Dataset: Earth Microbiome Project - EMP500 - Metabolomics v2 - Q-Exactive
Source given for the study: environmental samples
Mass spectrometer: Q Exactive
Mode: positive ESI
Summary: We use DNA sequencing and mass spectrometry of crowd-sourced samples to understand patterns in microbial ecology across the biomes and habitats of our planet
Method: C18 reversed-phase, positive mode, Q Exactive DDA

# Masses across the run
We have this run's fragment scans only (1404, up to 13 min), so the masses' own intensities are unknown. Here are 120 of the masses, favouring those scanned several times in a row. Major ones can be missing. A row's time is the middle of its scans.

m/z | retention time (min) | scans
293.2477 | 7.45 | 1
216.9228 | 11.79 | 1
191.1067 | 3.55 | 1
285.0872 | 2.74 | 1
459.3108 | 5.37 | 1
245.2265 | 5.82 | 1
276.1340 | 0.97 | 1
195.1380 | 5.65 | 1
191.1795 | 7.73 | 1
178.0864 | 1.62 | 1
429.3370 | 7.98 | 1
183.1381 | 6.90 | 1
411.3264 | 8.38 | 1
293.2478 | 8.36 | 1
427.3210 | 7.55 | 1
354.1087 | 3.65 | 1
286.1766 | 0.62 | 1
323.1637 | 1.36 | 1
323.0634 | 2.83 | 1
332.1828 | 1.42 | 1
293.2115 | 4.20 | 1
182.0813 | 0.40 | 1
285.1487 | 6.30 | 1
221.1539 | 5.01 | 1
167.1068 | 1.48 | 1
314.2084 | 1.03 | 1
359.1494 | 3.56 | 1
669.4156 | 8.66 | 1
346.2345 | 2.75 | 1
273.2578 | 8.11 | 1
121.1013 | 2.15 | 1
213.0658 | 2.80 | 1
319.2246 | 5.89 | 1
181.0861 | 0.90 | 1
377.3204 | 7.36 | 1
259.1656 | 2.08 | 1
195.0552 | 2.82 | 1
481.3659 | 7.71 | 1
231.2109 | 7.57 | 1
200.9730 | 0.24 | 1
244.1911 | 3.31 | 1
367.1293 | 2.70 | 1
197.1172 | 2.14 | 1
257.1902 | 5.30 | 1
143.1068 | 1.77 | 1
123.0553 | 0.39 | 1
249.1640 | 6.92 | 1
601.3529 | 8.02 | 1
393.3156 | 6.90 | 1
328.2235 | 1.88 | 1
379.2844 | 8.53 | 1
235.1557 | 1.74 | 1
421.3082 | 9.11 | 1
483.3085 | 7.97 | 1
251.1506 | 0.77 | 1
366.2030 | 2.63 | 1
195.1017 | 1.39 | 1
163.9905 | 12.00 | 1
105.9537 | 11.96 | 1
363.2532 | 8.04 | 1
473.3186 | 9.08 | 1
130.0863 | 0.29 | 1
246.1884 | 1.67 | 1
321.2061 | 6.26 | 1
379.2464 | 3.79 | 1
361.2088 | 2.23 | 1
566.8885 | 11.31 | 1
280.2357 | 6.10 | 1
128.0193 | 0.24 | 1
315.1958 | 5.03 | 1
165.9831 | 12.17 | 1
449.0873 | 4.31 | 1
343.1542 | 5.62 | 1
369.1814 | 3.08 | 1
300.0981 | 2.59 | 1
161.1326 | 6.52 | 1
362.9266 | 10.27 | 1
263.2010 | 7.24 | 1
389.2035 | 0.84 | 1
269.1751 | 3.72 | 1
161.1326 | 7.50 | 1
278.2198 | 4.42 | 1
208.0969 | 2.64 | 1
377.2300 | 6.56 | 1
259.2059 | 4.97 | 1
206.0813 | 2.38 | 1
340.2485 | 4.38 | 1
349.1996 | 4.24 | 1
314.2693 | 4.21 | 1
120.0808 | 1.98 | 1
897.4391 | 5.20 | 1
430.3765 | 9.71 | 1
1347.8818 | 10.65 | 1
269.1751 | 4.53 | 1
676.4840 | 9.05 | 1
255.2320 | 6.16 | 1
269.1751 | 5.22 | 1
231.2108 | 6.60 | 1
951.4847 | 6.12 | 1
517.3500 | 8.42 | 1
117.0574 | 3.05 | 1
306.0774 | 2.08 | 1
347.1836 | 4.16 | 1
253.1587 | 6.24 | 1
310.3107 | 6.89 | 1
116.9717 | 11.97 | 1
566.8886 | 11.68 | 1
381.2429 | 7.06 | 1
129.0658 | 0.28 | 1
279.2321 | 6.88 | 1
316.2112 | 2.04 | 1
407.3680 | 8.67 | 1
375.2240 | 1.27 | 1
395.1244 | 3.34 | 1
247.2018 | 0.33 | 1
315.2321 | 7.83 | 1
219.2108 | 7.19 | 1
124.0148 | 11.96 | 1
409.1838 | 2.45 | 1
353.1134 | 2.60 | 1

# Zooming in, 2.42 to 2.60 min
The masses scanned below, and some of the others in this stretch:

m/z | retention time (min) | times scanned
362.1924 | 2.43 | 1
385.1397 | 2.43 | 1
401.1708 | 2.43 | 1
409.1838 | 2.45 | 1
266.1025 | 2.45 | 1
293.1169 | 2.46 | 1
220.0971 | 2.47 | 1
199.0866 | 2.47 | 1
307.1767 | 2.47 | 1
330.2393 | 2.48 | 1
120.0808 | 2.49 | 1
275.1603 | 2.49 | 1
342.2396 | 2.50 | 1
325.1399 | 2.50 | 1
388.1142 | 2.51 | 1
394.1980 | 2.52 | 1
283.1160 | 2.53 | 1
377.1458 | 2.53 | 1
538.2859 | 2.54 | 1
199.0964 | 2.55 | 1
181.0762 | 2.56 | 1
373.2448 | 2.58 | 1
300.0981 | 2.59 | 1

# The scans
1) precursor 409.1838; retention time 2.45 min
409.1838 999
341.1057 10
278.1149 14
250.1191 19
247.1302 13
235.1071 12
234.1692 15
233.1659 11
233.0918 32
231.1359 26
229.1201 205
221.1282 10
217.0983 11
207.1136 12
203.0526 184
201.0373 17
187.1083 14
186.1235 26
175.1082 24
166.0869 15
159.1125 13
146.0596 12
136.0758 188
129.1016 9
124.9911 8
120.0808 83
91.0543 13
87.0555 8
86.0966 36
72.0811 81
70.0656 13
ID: Losses from the precursor: C6H12O6 to 229.1201. By mass alone: 166.0869 C9H12NO2+, 159.1125 C7H15N2O2+, 136.0758 C8H10NO+, 120.0808 C8H10N+, 91.0543 C7H7+, 86.0966 C5H12N+, 72.0811 C4H10N+, 70.0656 C4H8N+. Possible markers: 136.0758 (tyrosine immonium), 120.0808 (phenylalanine immonium), 86.0966 (leucine or isoleucine immonium).

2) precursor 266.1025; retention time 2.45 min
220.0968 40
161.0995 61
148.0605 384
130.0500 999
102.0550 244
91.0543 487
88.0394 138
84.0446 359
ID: Neutral formula C13H15NO5 ([M+H]+); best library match N-Phenylacetylglutamic acid, SMILES O=C(O)CCC(NC(=O)Cc1ccccc1)C(=O)O.
Assigned peaks:
  m/z 220.0968 C12H14NO3+
  m/z 148.0605 C5H10NO4+
  m/z 130.0500 C5H8NO3+
  m/z 102.0550 C4H8NO2+
  m/z 91.0543 C7H7+ benzyl/tropylium
  m/z 84.0446 C4H6NO+

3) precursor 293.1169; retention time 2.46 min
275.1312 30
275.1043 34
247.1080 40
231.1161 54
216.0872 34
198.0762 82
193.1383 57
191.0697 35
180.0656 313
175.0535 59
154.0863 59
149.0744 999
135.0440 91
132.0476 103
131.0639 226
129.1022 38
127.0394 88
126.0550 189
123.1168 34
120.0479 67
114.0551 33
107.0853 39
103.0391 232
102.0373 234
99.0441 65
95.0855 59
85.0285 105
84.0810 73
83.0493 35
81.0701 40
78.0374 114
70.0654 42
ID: Ion formula C11H21N2O5S+; adduct and structure open. Estimated probability 0.91.
Assigned peaks:
  m/z 231.1161 C10H19N2O2S+
  m/z 198.0762 C9H12NO4+
  m/z 180.0656 C9H10NO3+
  m/z 175.0535 C6H11N2O2S+
  m/z 154.0863 C8H12NO2+
  m/z 149.0744 C5H13N2OS+
  m/z 135.0440 C8H7O2+
  m/z 132.0476 C5H10NOS+
  m/z 131.0639 C5H11N2S+
  m/z 127.0394 C6H7O3+
  m/z 126.0550 C6H8NO2+
  m/z 120.0479 C4H10NOS+
  m/z 103.0391 C4H7O3+
  m/z 102.0373 C4H8NS+
  m/z 99.0441 C5H7O2+
  m/z 95.0855 C7H11+
  m/z 85.0285 C4H5O2+
  m/z 84.0810 C5H10N+
  m/z 78.0374 C2H8NS+
  m/z 70.0654 C4H8N+

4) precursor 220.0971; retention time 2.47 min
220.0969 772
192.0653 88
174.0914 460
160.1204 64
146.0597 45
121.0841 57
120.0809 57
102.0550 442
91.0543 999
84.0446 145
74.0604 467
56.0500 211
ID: [M+H-H2O]+ of C12H15NO4, probably phenylacetylthreonine, CC(O)C(NC(=O)Cc1ccccc1)C(=O)O. Estimated probability 0.82. Class: Carboxylic acids and derivatives.
Ranked candidates for C12H15NO4 [M+H-H2O]+:
  phenylacetylthreonine, CC(O)C(NC(=O)Cc1ccccc1)C(=O)O 82%
  other 18%
Assigned peaks:
  m/z 220.0969 C12H14NO3+ (precursor)
  m/z 192.0653 C10H10NO3+
  m/z 174.0914 C11H12NO+
  m/z 146.0597 C9H8NO+
  m/z 120.0809 C8H10N+
  m/z 102.0550 C4H8NO2+
  m/z 91.0543 C7H7+ benzyl/tropylium
  m/z 84.0446 C4H6NO+
  m/z 74.0604 C3H8NO+
  m/z 56.0500 C3H6N+

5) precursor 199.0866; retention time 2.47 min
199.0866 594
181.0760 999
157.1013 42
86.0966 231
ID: Ion C12H11N2O+, likely [M+H]+ of C12H10N2O; structure open. Estimated probability 0.93.
Ranked candidates for C12H10N2O [M+H]+:
  OCc1nccc2c1[nH]c1ccccc12 18%
  9H-pyrido[3,4-b]indol-3-ylmethanol, OCc1cc2c(cn1)[nH]c1ccccc12 9%
  other 73%
Assigned peaks:
  m/z 199.0866 C12H11N2O+ (precursor)
  m/z 181.0760 C12H9N2+

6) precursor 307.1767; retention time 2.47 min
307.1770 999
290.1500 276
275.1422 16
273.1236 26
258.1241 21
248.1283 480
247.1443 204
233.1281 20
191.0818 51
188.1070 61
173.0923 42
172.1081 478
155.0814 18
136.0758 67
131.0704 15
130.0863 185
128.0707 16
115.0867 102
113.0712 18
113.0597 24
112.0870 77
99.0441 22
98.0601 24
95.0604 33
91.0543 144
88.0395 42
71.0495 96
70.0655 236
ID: Tentatively COC(=O)C(CCCN=C(N)N)NC(=O)Cc1ccccc1 (C15H22N4O3, [M+H]+). Estimated probability 0.59. Class: Carboxylic acids and derivatives.
Ranked candidates for C15H22N4O3 [M+H]+:
  COC(=O)C(CCCN=C(N)N)NC(=O)Cc1ccccc1 59%
  other 41%
Assigned peaks:
  m/z 307.1770 C15H23N4O3+ (precursor)
  m/z 290.1500 C15H20N3O3+
  m/z 258.1241 C14H16N3O2+
  m/z 248.1283 C14H18NO3+
  m/z 247.1443 C14H19N2O2+
  m/z 233.1281 C13H17N2O2+
  m/z 191.0818 C10H11N2O2+
  m/z 188.1070 C12H14NO+
  m/z 173.0923 C7H13N2O3+
  m/z 172.1081 C7H14N3O2+
  m/z 136.0758 C8H10NO+
  m/z 130.0863 C6H12NO2+
  m/z 115.0867 C5H11N2O+
  m/z 113.0597 C6H9O2+
  m/z 112.0870 C5H10N3+
  m/z 99.0441 C5H7O2+
  m/z 98.0601 C5H8NO+
  m/z 95.0604 C5H7N2+
  m/z 91.0543 C7H7+
  m/z 88.0395 C3H6NO2+
  m/z 71.0495 C4H7O+
  m/z 70.0655 C4H8N+

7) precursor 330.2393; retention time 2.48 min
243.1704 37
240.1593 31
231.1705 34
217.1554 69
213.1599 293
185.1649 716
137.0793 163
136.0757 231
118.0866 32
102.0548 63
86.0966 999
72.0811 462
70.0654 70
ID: Ion C16H32N3O4+, likely [M+H]+ of C16H31N3O4; structure open. Estimated probability 0.97.
Ranked candidates for C16H31N3O4 [M+H]+:
  Leu-Val-Val, CC(C)CC(N)C(=O)NC(C(=O)NC(C(=O)O)C(C)C)C(C)C 11%
  Ile-Val-Val, CCC(C)C(N)C(=O)NC(C(=O)NC(C(=O)O)C(C)C)C(C)C 5%
  Val-Ile-Val, CCC(C)C(NC(=O)C(N)C(C)C)C(=O)NC(C(=O)O)C(C)C 5%
  Val-Leu-Val, CC(C)CC(NC(=O)C(N)C(C)C)C(=O)NC(C(=O)O)C(C)C 3%
  other 76%
Assigned peaks:
  m/z 217.1554 C10H21N2O3+
  m/z 213.1599 C11H21N2O2+
  m/z 185.1649 C10H21N2O+
  m/z 136.0757 C8H10NO+
  m/z 102.0548 C4H8NO2+
  m/z 86.0966 C5H12N+
  m/z 72.0811 C4H10N+
  m/z 70.0654 C4H8N+

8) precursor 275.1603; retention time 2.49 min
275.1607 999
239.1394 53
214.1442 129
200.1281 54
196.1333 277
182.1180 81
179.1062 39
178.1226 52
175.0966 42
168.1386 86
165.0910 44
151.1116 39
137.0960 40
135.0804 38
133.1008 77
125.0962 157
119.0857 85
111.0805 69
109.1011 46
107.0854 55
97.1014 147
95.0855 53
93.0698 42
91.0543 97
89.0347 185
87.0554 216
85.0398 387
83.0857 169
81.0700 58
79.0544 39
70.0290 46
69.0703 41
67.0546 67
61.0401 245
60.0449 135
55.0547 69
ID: Tentative composition C12H23N2O5+. Estimated probability 0.54.
Assigned peaks:
  m/z 275.1607 C12H23N2O5+ (precursor)
  m/z 239.1394 C12H19N2O3+
  m/z 214.1442 C11H20NO3+
  m/z 200.1281 C10H18NO3+
  m/z 196.1333 C11H18NO2+
  m/z 182.1180 C10H16NO2+
  m/z 179.1062 C11H15O2+
  m/z 178.1226 C11H16NO+
  m/z 175.0966 C8H15O4+
  m/z 168.1386 C10H18NO+
  m/z 165.0910 C10H13O2+
  m/z 151.1116 C10H15O+
  m/z 137.0960 C9H13O+
  m/z 135.0804 C9H11O+
  m/z 125.0962 C8H13O+
  m/z 119.0857 C9H11+
  m/z 111.0805 C7H11O+
  m/z 109.1011 C8H13+
  m/z 107.0854 C8H11+
  m/z 97.1014 C7H13+
  m/z 95.0855 C7H11+
  m/z 93.0698 C7H9+
  m/z 91.0543 C7H7+
  m/z 89.0347 C2H5N2O2+
  m/z 87.0554 C3H7N2O+
  m/z 85.0398 C3H5N2O+
  m/z 83.0857 C6H11+
  m/z 81.0700 C6H9+
  m/z 79.0544 C6H7+
  m/z 70.0290 C3H4NO+
  m/z 69.0703 C5H9+
  m/z 67.0546 C5H7+
  m/z 60.0449 C2H6NO+
  m/z 55.0547 C4H7+

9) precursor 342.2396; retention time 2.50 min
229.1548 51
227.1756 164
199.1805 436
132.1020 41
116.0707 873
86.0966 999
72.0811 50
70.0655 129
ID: Tentatively Ile-Ile-Pro, CCC(C)C(N)C(=O)NC(C(=O)N1CCCC1C(=O)O)C(C)CC or a related isomer (C17H31N3O4, [M+H]+). Estimated probability 0.53.
Ranked candidates for C17H31N3O4 [M+H]+:
  Ile-Ile-Pro, CCC(C)C(N)C(=O)NC(C(=O)N1CCCC1C(=O)O)C(C)CC 25%
  Ile-Leu-Pro, CCC(C)C(N)C(=O)NC(CC(C)C)C(=O)N1CCCC1C(=O)O 8%
  Leu-Ile-Pro, CCC(C)C(NC(=O)C(N)CC(C)C)C(=O)N1CCCC1C(=O)O 5%
  Leu-Leu-Pro, CC(C)CC(N)C(=O)NC(CC(C)C)C(=O)N1CCCC1C(=O)O 5%
  other 57%
Assigned peaks:
  m/z 229.1548 C11H21N2O3+
  m/z 227.1756 C12H23N2O2+
  m/z 199.1805 C11H23N2O+
  m/z 132.1020 C6H14NO2+
  m/z 116.0707 C5H10NO2+
  m/z 86.0966 C5H12N+
  m/z 72.0811 C4H10N+
  m/z 70.0655 C4H8N+

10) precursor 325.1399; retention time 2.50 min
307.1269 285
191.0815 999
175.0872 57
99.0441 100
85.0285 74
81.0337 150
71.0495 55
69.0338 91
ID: [M+H]+ of C15H20N2O6, probably Quinoxalinedione + 2Methyl +, Cc1cc2[nH]c(=O)c(=O)n(CC(O)C(O)C(O)CO)c2cc1C. Estimated probability 0.83. Class: Diazanaphthalenes.
Ranked candidates for C15H20N2O6 [M+H]+:
  Quinoxalinedione + 2Methyl +, Cc1cc2[nH]c(=O)c(=O)n(CC(O)C(O)C(O)CO)c2cc1C 83%
  other 17%
Assigned peaks:
  m/z 191.0815 C10H11N2O2+
  m/z 175.0872 C10H11N2O+
  m/z 99.0441 C5H7O2+
  m/z 85.0285 C4H5O2+
  m/z 81.0337 C5H5O+
  m/z 71.0495 C4H7O+
  m/z 69.0338 C4H5O+

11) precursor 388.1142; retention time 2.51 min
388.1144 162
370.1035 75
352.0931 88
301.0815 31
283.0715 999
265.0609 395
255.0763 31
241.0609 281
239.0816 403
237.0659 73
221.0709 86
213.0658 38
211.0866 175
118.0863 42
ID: Ion C18H18N3O7+, likely [M+H]+ of C18H17N3O7; structure open. Estimated probability 0.99.
Ranked candidates for C18H17N3O7 [M+H]+:
  O=C(CC(O)c1nc(C(=O)O)cc2c1[nH]c1ccccc12)NC(CO)C(=O)O (in silico) 14%
  other 86%
Assigned peaks:
  m/z 388.1144 C18H18N3O7+ (precursor)
  m/z 370.1035 C18H16N3O6+
  m/z 352.0931 C18H14N3O5+
  m/z 283.0715 C15H11N2O4+
  m/z 265.0609 C15H9N2O3+
  m/z 241.0609 C13H9N2O3+
  m/z 239.0816 C14H11N2O2+
  m/z 237.0659 C14H9N2O2+
  m/z 221.0709 C14H9N2O+
  m/z 211.0866 C13H11N2O+

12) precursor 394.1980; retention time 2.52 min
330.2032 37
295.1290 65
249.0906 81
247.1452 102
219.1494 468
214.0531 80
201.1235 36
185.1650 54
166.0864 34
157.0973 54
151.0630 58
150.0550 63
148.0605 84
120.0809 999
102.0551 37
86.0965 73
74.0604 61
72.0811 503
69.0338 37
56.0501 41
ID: Ion C19H28N3O6+, likely [M+H]+ of C19H27N3O6; structure open. Estimated probability 0.95.
Ranked candidates for C19H27N3O6 [M+H]+:
  Phe-Val-Glu, CC(C)C(NC(=O)C(N)Cc1ccccc1)C(=O)NC(CCC(=O)O)C(=O)O 23%
  Val-Phe-Glu, CC(C)C(N)C(=O)NC(Cc1ccccc1)C(=O)NC(CCC(=O)O)C(=O)O 5%
  other 72%
Assigned peaks:
  m/z 295.1290 C14H19N2O5+
  m/z 249.0906 C17H13O2+
  m/z 247.1452 C14H19N2O2+
  m/z 219.1494 C13H19N2O+
  m/z 185.1650 C10H21N2O+
  m/z 157.0973 C7H13N2O2+
  m/z 150.0550 C8H8NO2+
  m/z 148.0605 C5H10NO4+
  m/z 120.0809 C8H10N+
  m/z 86.0965 C5H12N+
  m/z 74.0604 C3H8NO+
  m/z 72.0811 C4H10N+
  m/z 56.0501 C3H6N+

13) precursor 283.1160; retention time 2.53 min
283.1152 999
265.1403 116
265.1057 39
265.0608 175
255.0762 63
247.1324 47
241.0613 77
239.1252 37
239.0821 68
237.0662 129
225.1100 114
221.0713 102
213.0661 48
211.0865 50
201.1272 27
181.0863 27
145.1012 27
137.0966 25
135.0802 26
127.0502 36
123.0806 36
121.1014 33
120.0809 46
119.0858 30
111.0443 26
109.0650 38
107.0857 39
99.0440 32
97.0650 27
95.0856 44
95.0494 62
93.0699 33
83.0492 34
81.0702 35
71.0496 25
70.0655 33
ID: Losses from the precursor: H2O to 265.1057, CO2 to 239.1252. By mass alone: 145.1012 C11H13+, 137.0966 C9H13O+, 135.0802 C9H11O+, 127.0502 C5H7N2O2+, 123.0806 C8H11O+, 120.0809 C8H10N+, 119.0858 C9H11+, 111.0443 C6H7O2+, 109.0650 C7H9O+, 107.0857 C8H11+, 99.0440 C5H7O2+, 97.0650 C6H9O+, 95.0856 C7H11+, 95.0494 C6H7O+, 93.0699 C7H9+, 83.0492 C5H7O+, 81.0702 C6H9+, 71.0496 C4H7O+, 70.0655 C4H8N+. Possible markers: 120.0809 (phenylalanine immonium), 70.0655 (proline immonium).

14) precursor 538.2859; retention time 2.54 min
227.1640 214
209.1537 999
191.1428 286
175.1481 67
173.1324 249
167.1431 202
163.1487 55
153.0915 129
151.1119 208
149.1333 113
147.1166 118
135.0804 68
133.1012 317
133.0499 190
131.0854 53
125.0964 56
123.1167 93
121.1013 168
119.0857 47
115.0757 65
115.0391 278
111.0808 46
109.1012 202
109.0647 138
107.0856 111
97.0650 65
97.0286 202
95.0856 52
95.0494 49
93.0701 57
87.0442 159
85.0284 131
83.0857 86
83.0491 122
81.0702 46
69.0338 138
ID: Ion C24H44NO12+, likely [M+NH4]+ of C24H40O12; structure open. Estimated probability 0.99.
Assigned peaks:
  m/z 227.1640 C13H23O3+
  m/z 209.1537 C13H21O2+
  m/z 191.1428 C13H19O+
  m/z 175.1481 C13H19+
  m/z 173.1324 C13H17+
  m/z 167.1431 C11H19O+
  m/z 163.1487 C12H19+
  m/z 153.0915 C9H13O2+
  m/z 151.1119 C10H15O+
  m/z 149.1333 C11H17+
  m/z 147.1166 C11H15+
  m/z 135.0804 C9H11O+
  m/z 133.0499 C5H9O4+
  m/z 131.0854 C10H11+
  m/z 125.0964 C8H13O+
  m/z 123.1167 C9H15+
  m/z 119.0857 C9H11+
  m/z 115.0757 C6H11O2+
  m/z 115.0391 C5H7O3+
  m/z 111.0808 C7H11O+
  m/z 109.1012 C8H13+
  m/z 109.0647 C7H9O+
  m/z 107.0856 C8H11+
  m/z 97.0650 C6H9O+
  m/z 97.0286 C5H5O2+
  m/z 95.0856 C7H11+
  m/z 95.0494 C6H7O+
  m/z 93.0701 C7H9+
  m/z 87.0442 C4H7O2+
  m/z 85.0284 C4H5O2+
  m/z 83.0857 C6H11+
  m/z 83.0491 C5H7O+
  m/z 81.0702 C6H9+
  m/z 69.0338 C4H5O+

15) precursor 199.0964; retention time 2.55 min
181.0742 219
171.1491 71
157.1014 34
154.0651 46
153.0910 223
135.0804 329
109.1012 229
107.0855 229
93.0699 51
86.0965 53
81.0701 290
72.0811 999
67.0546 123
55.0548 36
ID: Ion C10H15O4+, likely [M+H]+ of C10H14O4; structure open. Estimated probability 0.73.
Assigned peaks:
  m/z 153.0910 C9H13O2+
  m/z 135.0804 C9H11O+
  m/z 109.1012 C8H13+
  m/z 107.0855 C8H11+
  m/z 93.0699 C7H9+
  m/z 81.0701 C6H9+
  m/z 67.0546 C5H7+

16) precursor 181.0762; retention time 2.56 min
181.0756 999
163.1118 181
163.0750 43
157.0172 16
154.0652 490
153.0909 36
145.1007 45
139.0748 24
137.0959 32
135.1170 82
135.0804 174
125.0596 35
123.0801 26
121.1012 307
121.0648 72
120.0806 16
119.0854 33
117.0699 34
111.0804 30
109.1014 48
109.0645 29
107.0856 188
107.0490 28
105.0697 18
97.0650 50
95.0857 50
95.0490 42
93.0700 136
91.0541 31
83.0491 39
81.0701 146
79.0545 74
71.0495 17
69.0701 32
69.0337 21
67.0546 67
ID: Ion C12H9N2+, likely [M+H]+ of C12H8N2; structure open.

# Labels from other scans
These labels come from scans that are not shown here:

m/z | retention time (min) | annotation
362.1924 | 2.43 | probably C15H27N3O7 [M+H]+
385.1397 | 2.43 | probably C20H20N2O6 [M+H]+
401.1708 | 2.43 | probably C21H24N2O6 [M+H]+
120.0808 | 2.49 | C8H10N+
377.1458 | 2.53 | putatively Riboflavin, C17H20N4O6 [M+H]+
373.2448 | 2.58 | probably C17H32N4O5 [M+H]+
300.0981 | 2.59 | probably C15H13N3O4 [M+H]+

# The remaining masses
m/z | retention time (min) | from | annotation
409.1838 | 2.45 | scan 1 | no label
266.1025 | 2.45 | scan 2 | putatively N-Phenylacetylglutamic acid, C13H15NO5 [M+H]+
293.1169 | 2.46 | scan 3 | C11H21N2O5S+
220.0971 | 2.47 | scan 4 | likely phenylacetylthreonine, C12H15NO4 [M+H-H2O]+
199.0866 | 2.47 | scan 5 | probably C12H10N2O [M+H]+
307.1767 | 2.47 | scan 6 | tentatively COC(=O)C(CCCN=C(N)N)NC(=O)Cc1ccccc1, C15H22N4O3 [M+H]+
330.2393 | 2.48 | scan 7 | probably C16H31N3O4 [M+H]+
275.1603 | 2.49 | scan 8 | tentatively C12H23N2O5+
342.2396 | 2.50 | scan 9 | tentatively Ile-Ile-Pro or an isomer, C17H31N3O4 [M+H]+
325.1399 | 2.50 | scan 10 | likely Quinoxalinedione + 2Methyl +, C15H20N2O6 [M+H]+
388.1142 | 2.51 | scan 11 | probably C18H17N3O7 [M+H]+
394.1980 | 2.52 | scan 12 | probably C19H27N3O6 [M+H]+
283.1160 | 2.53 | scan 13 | no label
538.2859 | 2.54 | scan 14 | probably C24H40O12 [M+NH4]+
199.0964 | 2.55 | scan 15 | probably C10H14O4 [M+H]+
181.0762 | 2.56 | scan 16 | probably C12H8N2 [M+H]+